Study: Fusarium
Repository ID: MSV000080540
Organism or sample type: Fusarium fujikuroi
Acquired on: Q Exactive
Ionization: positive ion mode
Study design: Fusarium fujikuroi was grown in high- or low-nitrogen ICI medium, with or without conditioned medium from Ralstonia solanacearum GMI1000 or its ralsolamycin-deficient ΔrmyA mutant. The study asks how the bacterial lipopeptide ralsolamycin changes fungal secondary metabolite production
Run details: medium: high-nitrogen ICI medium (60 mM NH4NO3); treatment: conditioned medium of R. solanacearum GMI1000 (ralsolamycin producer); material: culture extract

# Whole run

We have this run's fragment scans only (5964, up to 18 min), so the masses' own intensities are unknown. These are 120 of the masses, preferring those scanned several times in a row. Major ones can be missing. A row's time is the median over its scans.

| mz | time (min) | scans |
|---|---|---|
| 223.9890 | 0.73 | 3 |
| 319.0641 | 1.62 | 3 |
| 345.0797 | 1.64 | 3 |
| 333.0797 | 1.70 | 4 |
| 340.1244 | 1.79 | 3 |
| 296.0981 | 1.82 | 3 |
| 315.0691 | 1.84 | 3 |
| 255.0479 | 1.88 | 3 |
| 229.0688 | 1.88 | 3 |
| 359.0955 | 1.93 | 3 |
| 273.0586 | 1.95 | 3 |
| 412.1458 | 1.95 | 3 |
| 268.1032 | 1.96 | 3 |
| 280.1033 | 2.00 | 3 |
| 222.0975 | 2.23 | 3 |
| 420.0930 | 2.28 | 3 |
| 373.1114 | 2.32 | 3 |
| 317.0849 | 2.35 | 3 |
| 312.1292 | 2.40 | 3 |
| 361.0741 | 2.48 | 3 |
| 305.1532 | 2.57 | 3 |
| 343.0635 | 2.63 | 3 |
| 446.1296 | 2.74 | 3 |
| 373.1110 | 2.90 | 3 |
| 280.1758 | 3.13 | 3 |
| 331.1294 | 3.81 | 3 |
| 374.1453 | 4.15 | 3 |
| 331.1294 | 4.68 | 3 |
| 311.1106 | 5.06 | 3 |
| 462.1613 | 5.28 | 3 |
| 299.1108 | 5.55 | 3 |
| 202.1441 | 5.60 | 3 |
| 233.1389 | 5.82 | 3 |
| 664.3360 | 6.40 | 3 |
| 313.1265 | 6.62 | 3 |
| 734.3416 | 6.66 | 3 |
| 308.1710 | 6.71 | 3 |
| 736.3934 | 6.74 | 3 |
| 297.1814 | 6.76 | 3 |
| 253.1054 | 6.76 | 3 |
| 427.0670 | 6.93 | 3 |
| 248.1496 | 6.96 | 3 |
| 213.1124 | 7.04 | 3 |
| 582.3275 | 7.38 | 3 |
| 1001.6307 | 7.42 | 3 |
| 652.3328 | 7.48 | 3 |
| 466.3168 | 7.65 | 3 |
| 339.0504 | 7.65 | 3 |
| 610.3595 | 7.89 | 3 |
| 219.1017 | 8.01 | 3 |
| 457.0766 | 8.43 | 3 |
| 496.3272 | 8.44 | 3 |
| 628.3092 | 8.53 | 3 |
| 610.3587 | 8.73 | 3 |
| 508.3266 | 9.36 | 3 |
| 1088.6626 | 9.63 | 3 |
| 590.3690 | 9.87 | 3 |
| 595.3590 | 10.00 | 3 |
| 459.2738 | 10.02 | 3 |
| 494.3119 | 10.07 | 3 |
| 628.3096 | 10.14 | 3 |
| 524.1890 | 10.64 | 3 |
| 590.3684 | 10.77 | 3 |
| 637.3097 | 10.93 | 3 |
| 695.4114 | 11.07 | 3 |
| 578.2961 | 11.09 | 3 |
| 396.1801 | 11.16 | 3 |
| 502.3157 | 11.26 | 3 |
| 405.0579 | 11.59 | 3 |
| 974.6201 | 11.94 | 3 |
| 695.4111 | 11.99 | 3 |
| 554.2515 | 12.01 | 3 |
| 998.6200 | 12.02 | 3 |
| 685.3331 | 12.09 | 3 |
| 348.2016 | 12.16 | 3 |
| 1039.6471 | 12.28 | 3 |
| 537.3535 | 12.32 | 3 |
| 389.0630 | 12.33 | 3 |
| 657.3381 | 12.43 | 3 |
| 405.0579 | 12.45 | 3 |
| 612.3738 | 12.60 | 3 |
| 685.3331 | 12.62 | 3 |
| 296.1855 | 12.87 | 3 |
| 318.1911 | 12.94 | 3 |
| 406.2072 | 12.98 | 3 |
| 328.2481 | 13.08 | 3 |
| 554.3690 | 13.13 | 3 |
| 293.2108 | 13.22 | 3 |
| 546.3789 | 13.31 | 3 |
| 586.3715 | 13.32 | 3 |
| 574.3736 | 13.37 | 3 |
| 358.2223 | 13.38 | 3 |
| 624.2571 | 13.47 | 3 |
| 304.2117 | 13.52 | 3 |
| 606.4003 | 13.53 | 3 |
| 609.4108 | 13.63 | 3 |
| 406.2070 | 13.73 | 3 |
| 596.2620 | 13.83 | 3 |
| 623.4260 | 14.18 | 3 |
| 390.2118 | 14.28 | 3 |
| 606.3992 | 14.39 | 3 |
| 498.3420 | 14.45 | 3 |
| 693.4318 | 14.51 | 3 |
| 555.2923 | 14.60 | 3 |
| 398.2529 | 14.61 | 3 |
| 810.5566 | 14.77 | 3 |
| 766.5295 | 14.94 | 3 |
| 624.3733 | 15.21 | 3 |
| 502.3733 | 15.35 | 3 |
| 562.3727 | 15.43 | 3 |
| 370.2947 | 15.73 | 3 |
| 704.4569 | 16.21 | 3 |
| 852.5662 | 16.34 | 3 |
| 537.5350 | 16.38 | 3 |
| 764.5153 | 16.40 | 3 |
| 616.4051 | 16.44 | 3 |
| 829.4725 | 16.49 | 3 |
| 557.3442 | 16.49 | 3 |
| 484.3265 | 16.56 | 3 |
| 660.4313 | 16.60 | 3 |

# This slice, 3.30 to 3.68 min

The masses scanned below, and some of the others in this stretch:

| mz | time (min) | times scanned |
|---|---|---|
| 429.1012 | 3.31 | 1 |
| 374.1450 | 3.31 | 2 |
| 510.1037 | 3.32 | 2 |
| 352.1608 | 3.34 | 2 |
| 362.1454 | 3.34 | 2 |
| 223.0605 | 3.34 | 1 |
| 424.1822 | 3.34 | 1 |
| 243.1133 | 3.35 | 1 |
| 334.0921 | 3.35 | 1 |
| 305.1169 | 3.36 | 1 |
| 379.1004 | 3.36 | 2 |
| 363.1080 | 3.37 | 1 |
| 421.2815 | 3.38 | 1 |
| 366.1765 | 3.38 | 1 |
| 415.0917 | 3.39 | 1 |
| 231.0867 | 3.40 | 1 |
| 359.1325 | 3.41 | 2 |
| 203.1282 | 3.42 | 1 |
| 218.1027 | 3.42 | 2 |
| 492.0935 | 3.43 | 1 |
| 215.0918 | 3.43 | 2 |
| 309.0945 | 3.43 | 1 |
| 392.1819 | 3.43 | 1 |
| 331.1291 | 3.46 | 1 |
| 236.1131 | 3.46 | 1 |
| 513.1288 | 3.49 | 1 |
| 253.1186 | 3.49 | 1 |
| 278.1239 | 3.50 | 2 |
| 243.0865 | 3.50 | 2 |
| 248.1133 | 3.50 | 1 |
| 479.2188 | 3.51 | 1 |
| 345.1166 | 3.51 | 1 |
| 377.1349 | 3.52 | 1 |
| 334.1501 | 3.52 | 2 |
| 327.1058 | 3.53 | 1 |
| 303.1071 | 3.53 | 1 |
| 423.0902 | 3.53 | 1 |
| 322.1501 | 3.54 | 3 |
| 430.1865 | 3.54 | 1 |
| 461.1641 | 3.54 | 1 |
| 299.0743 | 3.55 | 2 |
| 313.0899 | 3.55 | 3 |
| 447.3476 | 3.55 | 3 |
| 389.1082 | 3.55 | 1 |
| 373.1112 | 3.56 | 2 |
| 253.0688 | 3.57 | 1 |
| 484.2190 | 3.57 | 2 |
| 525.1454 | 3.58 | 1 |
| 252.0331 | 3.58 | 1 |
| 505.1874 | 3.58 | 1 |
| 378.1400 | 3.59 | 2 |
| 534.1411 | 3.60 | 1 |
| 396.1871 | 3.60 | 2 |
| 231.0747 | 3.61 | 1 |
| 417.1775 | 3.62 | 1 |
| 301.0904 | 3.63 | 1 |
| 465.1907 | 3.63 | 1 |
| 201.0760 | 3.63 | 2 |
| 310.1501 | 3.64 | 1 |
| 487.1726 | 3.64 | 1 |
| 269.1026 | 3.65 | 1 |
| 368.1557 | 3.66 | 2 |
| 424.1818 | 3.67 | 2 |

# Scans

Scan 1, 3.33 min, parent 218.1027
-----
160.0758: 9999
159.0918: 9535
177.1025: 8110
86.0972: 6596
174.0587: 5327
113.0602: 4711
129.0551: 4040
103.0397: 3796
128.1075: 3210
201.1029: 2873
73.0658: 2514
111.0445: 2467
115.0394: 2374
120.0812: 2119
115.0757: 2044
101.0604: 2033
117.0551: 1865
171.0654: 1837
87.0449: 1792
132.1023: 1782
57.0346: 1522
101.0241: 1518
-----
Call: Losses from the precursor: C3H2O3 to 132.1023. By mass alone: 132.1023 C6H14NO2+, 129.0551 C6H9O3+, 128.1075 C7H14NO+, 117.0551 C5H9O3+, 115.0757 C6H11O2+, 115.0394 C5H7O3+, 113.0602 C6H9O2+, 111.0445 C6H7O2+, 103.0397 C4H7O3+, 101.0604 C5H9O2+, 101.0241 C4H5O3+, 87.0449 C4H7O2+, 86.0972 C5H12N+. Often a marker: 86.0972 (leucine or isoleucine immonium); isomers are possible.

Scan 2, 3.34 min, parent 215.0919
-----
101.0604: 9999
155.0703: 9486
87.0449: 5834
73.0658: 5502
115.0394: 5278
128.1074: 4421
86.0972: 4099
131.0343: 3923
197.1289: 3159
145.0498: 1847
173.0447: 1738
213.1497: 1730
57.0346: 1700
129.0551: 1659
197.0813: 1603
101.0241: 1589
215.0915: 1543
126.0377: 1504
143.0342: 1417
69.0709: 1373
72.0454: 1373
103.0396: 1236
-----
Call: Losses from the precursor: H2O to 197.0813, C3H6 to 173.0447, C2H4O2 to 155.0703. By mass alone: 129.0551 C6H9O3+, 115.0394 C5H7O3+, 103.0396 C4H7O3+, 101.0604 C5H9O2+, 101.0241 C4H5O3+, 87.0449 C4H7O2+.

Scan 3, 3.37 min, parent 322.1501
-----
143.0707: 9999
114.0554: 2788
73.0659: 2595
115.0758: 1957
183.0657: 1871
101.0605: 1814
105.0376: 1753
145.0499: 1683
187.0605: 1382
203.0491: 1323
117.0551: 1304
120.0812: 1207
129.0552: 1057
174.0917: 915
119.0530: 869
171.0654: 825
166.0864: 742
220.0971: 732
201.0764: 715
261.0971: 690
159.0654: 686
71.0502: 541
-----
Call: Ion formula probably C13H24NO8+. Confidence 0.67.
Peak assignments: 71.0502: C4H7O+; 73.0659: C4H9O+; 101.0605: C5H9O2+; 115.0758: C6H11O2+; 117.0551: C5H9O3+; 129.0552: C6H9O3+; 145.0499: C6H9O4+; 159.0654: C7H11O4+; 166.0864: C9H12NO2+; 171.0654: C8H11O4+; 174.0917: C11H12NO+; 187.0605: C8H11O5+; 201.0764: C9H13O5+; 220.0971: C12H14NO3+; 261.0971: C11H17O7+

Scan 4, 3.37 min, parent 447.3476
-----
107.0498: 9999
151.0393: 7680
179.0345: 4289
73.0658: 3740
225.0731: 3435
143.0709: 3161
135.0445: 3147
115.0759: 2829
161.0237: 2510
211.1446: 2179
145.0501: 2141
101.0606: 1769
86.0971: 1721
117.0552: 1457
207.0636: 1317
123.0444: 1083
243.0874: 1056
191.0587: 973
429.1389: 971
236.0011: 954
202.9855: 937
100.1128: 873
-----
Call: By mass alone: 145.0501 C6H9O4+, 123.0444 C7H7O2+, 117.0552 C5H9O3+, 115.0759 C6H11O2+, 107.0498 C7H7O+, 101.0606 C5H9O2+, 100.1128 C6H14N+, 86.0971 C5H12N+. Often a marker: 86.0971 (leucine or isoleucine immonium); isomers are possible.

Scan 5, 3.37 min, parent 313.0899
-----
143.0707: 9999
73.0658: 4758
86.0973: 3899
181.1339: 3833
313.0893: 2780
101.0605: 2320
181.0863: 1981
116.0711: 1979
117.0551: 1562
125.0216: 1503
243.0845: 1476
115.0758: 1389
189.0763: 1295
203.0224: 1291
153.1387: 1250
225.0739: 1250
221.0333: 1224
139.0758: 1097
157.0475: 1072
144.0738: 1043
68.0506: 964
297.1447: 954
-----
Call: By mass alone: 117.0551 C5H9O3+, 116.0711 C5H10NO2+, 115.0758 C6H11O2+, 101.0605 C5H9O2+, 86.0973 C5H12N+. Often a marker: 86.0973 (leucine or isoleucine immonium); isomers are possible.

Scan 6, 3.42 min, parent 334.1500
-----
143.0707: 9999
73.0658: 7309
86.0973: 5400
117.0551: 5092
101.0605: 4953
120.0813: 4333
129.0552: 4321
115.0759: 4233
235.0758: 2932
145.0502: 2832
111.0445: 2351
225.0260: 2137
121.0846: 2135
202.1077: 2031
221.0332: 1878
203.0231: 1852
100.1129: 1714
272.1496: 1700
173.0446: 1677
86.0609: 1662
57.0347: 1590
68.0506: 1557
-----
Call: Losses from the precursor: C5H8O4 to 202.1077. By mass alone: 145.0502 C6H9O4+, 129.0552 C6H9O3+, 120.0813 C8H10N+, 117.0551 C5H9O3+, 115.0759 C6H11O2+, 111.0445 C6H7O2+, 101.0605 C5H9O2+, 100.1129 C6H14N+, 86.0973 C5H12N+, 86.0609 C4H8NO+. Often a marker: 120.0813 (phenylalanine immonium), 86.0973 (leucine or isoleucine immonium); isomers are possible.

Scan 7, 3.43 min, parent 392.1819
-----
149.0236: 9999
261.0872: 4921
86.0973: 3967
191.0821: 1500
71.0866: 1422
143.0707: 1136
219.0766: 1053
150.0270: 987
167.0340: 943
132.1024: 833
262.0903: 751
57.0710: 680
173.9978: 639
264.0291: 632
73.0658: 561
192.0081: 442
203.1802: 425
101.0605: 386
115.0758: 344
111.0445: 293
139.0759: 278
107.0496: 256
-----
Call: Likely formula C19H25N3O6 ([M+H]+, ion C19H26N3O6+). Confidence 0.86.
Peak assignments: 57.0710: C4H9+; 71.0866: C5H11+; 73.0658: C4H9O+; 86.0973: C5H12N+; 132.1024: C6H14NO2+; 149.0236: C8H5O3+; 167.0340: C8H7O4+; 191.0821: C10H11N2O2+; 203.1802: C15H23+; 219.0766: C11H11N2O3+; 261.0872: C13H13N2O4+

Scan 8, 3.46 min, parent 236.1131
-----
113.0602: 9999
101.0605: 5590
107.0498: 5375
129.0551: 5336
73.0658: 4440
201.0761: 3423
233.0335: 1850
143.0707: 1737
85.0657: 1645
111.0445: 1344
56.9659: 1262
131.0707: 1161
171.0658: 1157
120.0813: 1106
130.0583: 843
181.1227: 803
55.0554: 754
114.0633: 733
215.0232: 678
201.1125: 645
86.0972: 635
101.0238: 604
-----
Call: Likely formula C9H14O6 ([M+NH4]+, ion C9H18NO6+). Confidence 0.78.
Peak assignments: 55.0554: C4H7+; 73.0658: C4H9O+; 85.0657: C5H9O+; 101.0238: C4H5O3+; 101.0605: C5H9O2+; 107.0498: C7H7O+; 111.0445: C6H7O2+; 113.0602: C6H9O2+; 129.0551: C6H9O3+; 131.0707: C6H11O3+; 171.0658: C8H11O4+; 201.0761: C9H13O5+

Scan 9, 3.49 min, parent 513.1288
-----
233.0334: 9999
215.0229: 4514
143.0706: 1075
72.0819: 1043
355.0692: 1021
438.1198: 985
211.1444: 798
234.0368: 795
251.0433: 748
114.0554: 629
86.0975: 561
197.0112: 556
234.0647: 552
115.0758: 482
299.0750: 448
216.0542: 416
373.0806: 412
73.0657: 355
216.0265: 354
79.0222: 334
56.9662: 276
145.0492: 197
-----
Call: By mass alone: 114.0554 C5H8NO2+. Formula candidates: C28H21N2O8+ 0.18.

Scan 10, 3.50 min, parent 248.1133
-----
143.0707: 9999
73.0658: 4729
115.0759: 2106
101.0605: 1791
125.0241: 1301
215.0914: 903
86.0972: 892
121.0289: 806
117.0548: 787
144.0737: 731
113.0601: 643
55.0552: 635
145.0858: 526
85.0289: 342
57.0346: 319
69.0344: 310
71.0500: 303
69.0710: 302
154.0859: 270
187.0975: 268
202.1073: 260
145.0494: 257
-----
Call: By mass alone: 117.0548 C5H9O3+, 115.0759 C6H11O2+, 113.0601 C6H9O2+, 101.0605 C5H9O2+, 86.0972 C5H12N+.

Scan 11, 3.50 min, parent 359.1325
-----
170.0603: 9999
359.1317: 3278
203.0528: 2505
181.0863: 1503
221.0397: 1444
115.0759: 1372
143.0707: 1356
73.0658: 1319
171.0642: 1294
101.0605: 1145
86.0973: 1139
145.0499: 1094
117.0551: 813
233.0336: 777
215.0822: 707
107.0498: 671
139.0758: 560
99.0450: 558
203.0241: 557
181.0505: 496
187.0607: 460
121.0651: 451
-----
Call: By mass alone: 117.0551 C5H9O3+, 115.0759 C6H11O2+, 107.0498 C7H7O+, 101.0605 C5H9O2+, 99.0450 C5H7O2+, 86.0973 C5H12N+.

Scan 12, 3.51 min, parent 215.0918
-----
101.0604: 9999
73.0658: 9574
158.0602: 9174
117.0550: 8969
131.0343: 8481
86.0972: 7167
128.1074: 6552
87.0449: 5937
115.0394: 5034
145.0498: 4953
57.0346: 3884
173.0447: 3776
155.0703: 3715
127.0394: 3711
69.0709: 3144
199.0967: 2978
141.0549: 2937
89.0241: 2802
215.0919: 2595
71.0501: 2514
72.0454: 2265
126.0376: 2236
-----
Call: Losses from the precursor: C3H6 to 173.0447, C2H4O2 to 155.0703. By mass alone: 141.0549 C7H9O3+, 127.0394 C6H7O3+, 117.0550 C5H9O3+, 115.0394 C5H7O3+, 101.0604 C5H9O2+, 89.0241 C3H5O3+, 87.0449 C4H7O2+.

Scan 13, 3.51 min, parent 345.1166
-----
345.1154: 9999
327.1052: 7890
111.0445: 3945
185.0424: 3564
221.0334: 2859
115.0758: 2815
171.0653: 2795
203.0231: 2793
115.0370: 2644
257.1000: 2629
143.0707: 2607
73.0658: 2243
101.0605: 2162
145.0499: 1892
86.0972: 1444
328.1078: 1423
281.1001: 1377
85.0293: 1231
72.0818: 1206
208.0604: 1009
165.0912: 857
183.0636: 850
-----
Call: Losses from the precursor: C6H10O5 to 183.0636. By mass alone: 115.0758 C6H11O2+, 111.0445 C6H7O2+, 101.0605 C5H9O2+, 86.0972 C5H12N+, 85.0293 C4H5O2+. Often a marker: 86.0972 (leucine or isoleucine immonium); isomers are possible.

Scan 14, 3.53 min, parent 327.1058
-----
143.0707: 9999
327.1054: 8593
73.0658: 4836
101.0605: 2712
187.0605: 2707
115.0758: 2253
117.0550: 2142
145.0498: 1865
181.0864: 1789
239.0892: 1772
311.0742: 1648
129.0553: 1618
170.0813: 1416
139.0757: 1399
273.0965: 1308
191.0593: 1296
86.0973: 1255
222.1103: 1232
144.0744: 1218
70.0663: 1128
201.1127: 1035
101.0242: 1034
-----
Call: By mass alone: 129.0553 C6H9O3+, 117.0550 C5H9O3+, 115.0758 C6H11O2+, 101.0605 C5H9O2+, 101.0242 C4H5O3+, 86.0973 C5H12N+.

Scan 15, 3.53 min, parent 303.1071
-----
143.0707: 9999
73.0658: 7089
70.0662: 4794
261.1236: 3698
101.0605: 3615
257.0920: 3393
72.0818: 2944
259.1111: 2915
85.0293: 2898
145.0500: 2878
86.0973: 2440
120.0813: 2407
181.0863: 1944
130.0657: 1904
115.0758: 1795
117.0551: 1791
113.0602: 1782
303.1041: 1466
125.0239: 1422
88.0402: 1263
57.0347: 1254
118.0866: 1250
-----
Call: By mass alone: 125.0239 C6H5O3+, 120.0813 C8H10N+, 118.0866 C5H12NO2+, 117.0551 C5H9O3+, 115.0758 C6H11O2+, 113.0602 C6H9O2+, 101.0605 C5H9O2+, 88.0402 C3H6NO2+, 86.0973 C5H12N+, 85.0293 C4H5O2+. Often a marker: 120.0813 (phenylalanine immonium), 86.0973 (leucine or isoleucine immonium); isomers are possible.

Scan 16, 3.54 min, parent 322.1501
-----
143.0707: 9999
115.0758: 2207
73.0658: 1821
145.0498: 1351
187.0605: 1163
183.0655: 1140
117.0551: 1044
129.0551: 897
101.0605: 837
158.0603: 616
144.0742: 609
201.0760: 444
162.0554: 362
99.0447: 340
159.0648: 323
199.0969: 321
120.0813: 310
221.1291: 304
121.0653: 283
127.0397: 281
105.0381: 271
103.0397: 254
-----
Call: Ion formula probably C13H24NO8+. Confidence 0.67.
Peak assignments: 73.0658: C4H9O+; 101.0605: C5H9O2+; 115.0758: C6H11O2+; 117.0551: C5H9O3+; 129.0551: C6H9O3+; 145.0498: C6H9O4+; 158.0603: C10H8NO+; 187.0605: C8H11O5+; 201.0760: C9H13O5+

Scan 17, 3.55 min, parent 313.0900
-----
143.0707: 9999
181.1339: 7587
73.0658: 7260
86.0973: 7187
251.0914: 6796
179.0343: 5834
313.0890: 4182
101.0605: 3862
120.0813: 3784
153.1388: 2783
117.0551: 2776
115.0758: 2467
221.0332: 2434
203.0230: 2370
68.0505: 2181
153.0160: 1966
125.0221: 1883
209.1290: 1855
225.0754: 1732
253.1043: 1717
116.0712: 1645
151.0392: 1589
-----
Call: By mass alone: 120.0813 C8H10N+, 117.0551 C5H9O3+, 116.0712 C5H10NO2+, 115.0758 C6H11O2+, 101.0605 C5H9O2+, 86.0973 C5H12N+. Often a marker: 120.0813 (phenylalanine immonium), 86.0973 (leucine or isoleucine immonium); isomers are possible.

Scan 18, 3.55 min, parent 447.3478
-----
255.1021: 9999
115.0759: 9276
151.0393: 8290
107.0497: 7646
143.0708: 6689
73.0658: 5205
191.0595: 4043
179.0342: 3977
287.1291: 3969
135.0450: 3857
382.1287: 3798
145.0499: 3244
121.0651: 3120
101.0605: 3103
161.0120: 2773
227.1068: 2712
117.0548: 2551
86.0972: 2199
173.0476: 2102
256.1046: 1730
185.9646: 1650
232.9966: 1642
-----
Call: By mass alone: 121.0651 C8H9O+, 117.0548 C5H9O3+, 115.0759 C6H11O2+, 107.0497 C7H7O+, 101.0605 C5H9O2+, 86.0972 C5H12N+. Often a marker: 86.0972 (leucine or isoleucine immonium); isomers are possible.

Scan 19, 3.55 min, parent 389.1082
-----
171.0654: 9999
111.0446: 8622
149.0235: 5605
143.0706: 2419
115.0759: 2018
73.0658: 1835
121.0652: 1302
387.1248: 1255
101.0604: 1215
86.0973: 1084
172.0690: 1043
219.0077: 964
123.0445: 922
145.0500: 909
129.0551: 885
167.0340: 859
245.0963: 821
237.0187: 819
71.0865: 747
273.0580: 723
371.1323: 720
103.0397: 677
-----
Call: By mass alone: 129.0551 C6H9O3+, 123.0445 C7H7O2+, 121.0652 C8H9O+, 115.0759 C6H11O2+, 111.0446 C6H7O2+, 103.0397 C4H7O3+, 101.0604 C5H9O2+, 86.0973 C5H12N+, 71.0865 C5H11+. Formula candidates: C17H17N4O7+ 0.32.

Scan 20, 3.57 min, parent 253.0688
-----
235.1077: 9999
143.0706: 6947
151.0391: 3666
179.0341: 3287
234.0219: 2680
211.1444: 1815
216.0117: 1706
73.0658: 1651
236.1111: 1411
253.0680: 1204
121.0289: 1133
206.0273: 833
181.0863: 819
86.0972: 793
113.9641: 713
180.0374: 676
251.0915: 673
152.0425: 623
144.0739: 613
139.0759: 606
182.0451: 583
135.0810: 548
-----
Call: No annotation.

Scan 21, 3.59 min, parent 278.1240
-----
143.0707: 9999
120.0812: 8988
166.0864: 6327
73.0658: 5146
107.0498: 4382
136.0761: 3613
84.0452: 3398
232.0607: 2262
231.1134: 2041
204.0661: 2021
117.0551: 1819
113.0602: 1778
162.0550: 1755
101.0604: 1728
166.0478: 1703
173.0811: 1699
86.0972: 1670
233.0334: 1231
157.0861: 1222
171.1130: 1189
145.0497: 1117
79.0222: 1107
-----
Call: Ion formula probably C11H20NO7+. A better scan would help confirm this. Confidence 0.54.
Peak assignments: 73.0658: C4H9O+; 101.0604: C5H9O2+; 107.0498: C7H7O+; 113.0602: C6H9O2+; 117.0551: C5H9O3+; 145.0497: C6H9O4+; 157.0861: C8H13O3+; 162.0550: C9H8NO2+; 166.0864: C9H12NO2+; 173.0811: C8H13O4+

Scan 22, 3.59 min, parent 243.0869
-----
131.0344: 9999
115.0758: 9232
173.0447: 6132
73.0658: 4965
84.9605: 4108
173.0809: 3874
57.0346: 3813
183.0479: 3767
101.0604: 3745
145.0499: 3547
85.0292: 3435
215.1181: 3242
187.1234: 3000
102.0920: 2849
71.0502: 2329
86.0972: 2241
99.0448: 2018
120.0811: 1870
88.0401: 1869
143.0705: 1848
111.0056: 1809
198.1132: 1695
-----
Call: By mass alone: 131.0344 C5H7O4+, 120.0811 C8H10N+, 115.0758 C6H11O2+, 101.0604 C5H9O2+, 99.0448 C5H7O2+, 88.0401 C3H6NO2+, 85.0292 C4H5O2+. Often a marker: 120.0811 (phenylalanine immonium); isomers are possible.

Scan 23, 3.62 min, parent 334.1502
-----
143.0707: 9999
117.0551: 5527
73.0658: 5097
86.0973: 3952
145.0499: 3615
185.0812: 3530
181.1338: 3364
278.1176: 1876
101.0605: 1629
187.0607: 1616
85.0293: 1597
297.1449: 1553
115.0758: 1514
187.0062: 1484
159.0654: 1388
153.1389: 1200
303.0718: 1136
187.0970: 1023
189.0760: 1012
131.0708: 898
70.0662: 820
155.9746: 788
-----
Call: By mass alone: 153.1389 C9H17N2+, 131.0708 C6H11O3+, 117.0551 C5H9O3+, 115.0758 C6H11O2+, 101.0605 C5H9O2+, 86.0973 C5H12N+, 85.0293 C4H5O2+. Often a marker: 86.0973 (leucine or isoleucine immonium); isomers are possible.

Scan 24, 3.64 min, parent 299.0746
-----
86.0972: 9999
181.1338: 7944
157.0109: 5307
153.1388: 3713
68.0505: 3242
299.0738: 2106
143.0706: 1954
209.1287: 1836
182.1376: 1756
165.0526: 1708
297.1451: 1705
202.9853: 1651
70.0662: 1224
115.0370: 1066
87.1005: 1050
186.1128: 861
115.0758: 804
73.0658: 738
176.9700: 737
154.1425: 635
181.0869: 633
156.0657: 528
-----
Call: By mass alone: 115.0758 C6H11O2+, 86.0972 C5H12N+. Often a marker: 86.0972 (leucine or isoleucine immonium); isomers are possible.

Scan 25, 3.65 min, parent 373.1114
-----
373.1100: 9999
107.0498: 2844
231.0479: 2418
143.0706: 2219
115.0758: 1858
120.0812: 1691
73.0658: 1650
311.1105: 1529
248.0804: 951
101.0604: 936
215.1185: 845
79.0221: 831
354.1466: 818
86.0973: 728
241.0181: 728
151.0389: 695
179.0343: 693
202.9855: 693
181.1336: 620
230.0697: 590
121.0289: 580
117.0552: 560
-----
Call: By mass alone: 120.0812 C8H10N+, 117.0552 C5H9O3+, 115.0758 C6H11O2+, 107.0498 C7H7O+, 101.0604 C5H9O2+, 86.0973 C5H12N+. Often a marker: 120.0812 (phenylalanine immonium), 86.0973 (leucine or isoleucine immonium); isomers are possible.

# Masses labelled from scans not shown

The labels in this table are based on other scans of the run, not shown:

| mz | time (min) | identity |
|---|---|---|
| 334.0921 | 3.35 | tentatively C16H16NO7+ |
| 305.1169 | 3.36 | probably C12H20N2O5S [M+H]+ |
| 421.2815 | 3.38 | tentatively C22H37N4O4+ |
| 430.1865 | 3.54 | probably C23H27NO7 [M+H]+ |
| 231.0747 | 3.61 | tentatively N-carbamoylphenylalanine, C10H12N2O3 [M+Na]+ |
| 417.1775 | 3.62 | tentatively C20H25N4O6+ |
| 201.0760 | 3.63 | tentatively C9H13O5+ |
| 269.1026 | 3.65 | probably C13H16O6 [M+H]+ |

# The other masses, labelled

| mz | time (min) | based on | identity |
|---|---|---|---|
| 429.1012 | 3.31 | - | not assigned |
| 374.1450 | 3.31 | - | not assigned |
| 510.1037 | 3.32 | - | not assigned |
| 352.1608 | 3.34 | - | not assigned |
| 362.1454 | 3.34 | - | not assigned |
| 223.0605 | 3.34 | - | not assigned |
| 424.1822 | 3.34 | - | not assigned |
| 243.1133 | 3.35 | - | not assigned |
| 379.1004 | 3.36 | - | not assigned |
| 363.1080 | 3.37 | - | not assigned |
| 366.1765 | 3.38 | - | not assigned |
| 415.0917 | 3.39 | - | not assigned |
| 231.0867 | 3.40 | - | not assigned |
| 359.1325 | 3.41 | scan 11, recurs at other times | not assigned (perhaps background, or a peak's tail) |
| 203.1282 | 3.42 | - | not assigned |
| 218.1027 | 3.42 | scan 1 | not assigned |
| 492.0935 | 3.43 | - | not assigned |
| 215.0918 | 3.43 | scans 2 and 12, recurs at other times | not assigned (perhaps background, or a peak's tail) |
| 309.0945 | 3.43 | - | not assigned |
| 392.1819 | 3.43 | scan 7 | probably C19H25N3O6 [M+H]+ |
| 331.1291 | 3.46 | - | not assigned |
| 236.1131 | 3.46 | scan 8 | probably C9H14O6 [M+NH4]+ |
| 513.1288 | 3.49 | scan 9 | not assigned |
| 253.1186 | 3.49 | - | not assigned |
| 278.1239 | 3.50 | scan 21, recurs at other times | tentatively C11H20NO7+ (perhaps background, or a peak's tail) |
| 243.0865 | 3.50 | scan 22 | not assigned |
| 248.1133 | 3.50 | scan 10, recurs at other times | not assigned (perhaps background, or a peak's tail) |
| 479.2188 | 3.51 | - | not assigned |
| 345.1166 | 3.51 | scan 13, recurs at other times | not assigned (perhaps background, or a peak's tail) |
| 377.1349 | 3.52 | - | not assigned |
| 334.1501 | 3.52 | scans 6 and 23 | not assigned |
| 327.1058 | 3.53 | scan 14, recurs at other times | not assigned (perhaps background, or a peak's tail) |
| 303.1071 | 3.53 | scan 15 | not assigned |
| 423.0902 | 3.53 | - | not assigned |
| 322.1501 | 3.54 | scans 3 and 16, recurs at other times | tentatively C13H24NO8+ (perhaps background, or a peak's tail) |
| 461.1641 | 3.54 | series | probably a PEG-type polymer or detergent, one of a series with steps of C2H4O |
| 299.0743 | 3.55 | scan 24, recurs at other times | not assigned (perhaps background, or a peak's tail) |
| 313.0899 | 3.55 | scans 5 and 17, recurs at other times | not assigned (perhaps background, or a peak's tail) |
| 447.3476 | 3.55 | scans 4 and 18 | not assigned |
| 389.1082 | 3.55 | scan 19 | not assigned |
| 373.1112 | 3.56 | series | probably a PEG-type polymer or detergent, one of a series with steps of C2H4O |
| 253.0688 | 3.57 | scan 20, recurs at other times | not assigned (perhaps background, or a peak's tail) |
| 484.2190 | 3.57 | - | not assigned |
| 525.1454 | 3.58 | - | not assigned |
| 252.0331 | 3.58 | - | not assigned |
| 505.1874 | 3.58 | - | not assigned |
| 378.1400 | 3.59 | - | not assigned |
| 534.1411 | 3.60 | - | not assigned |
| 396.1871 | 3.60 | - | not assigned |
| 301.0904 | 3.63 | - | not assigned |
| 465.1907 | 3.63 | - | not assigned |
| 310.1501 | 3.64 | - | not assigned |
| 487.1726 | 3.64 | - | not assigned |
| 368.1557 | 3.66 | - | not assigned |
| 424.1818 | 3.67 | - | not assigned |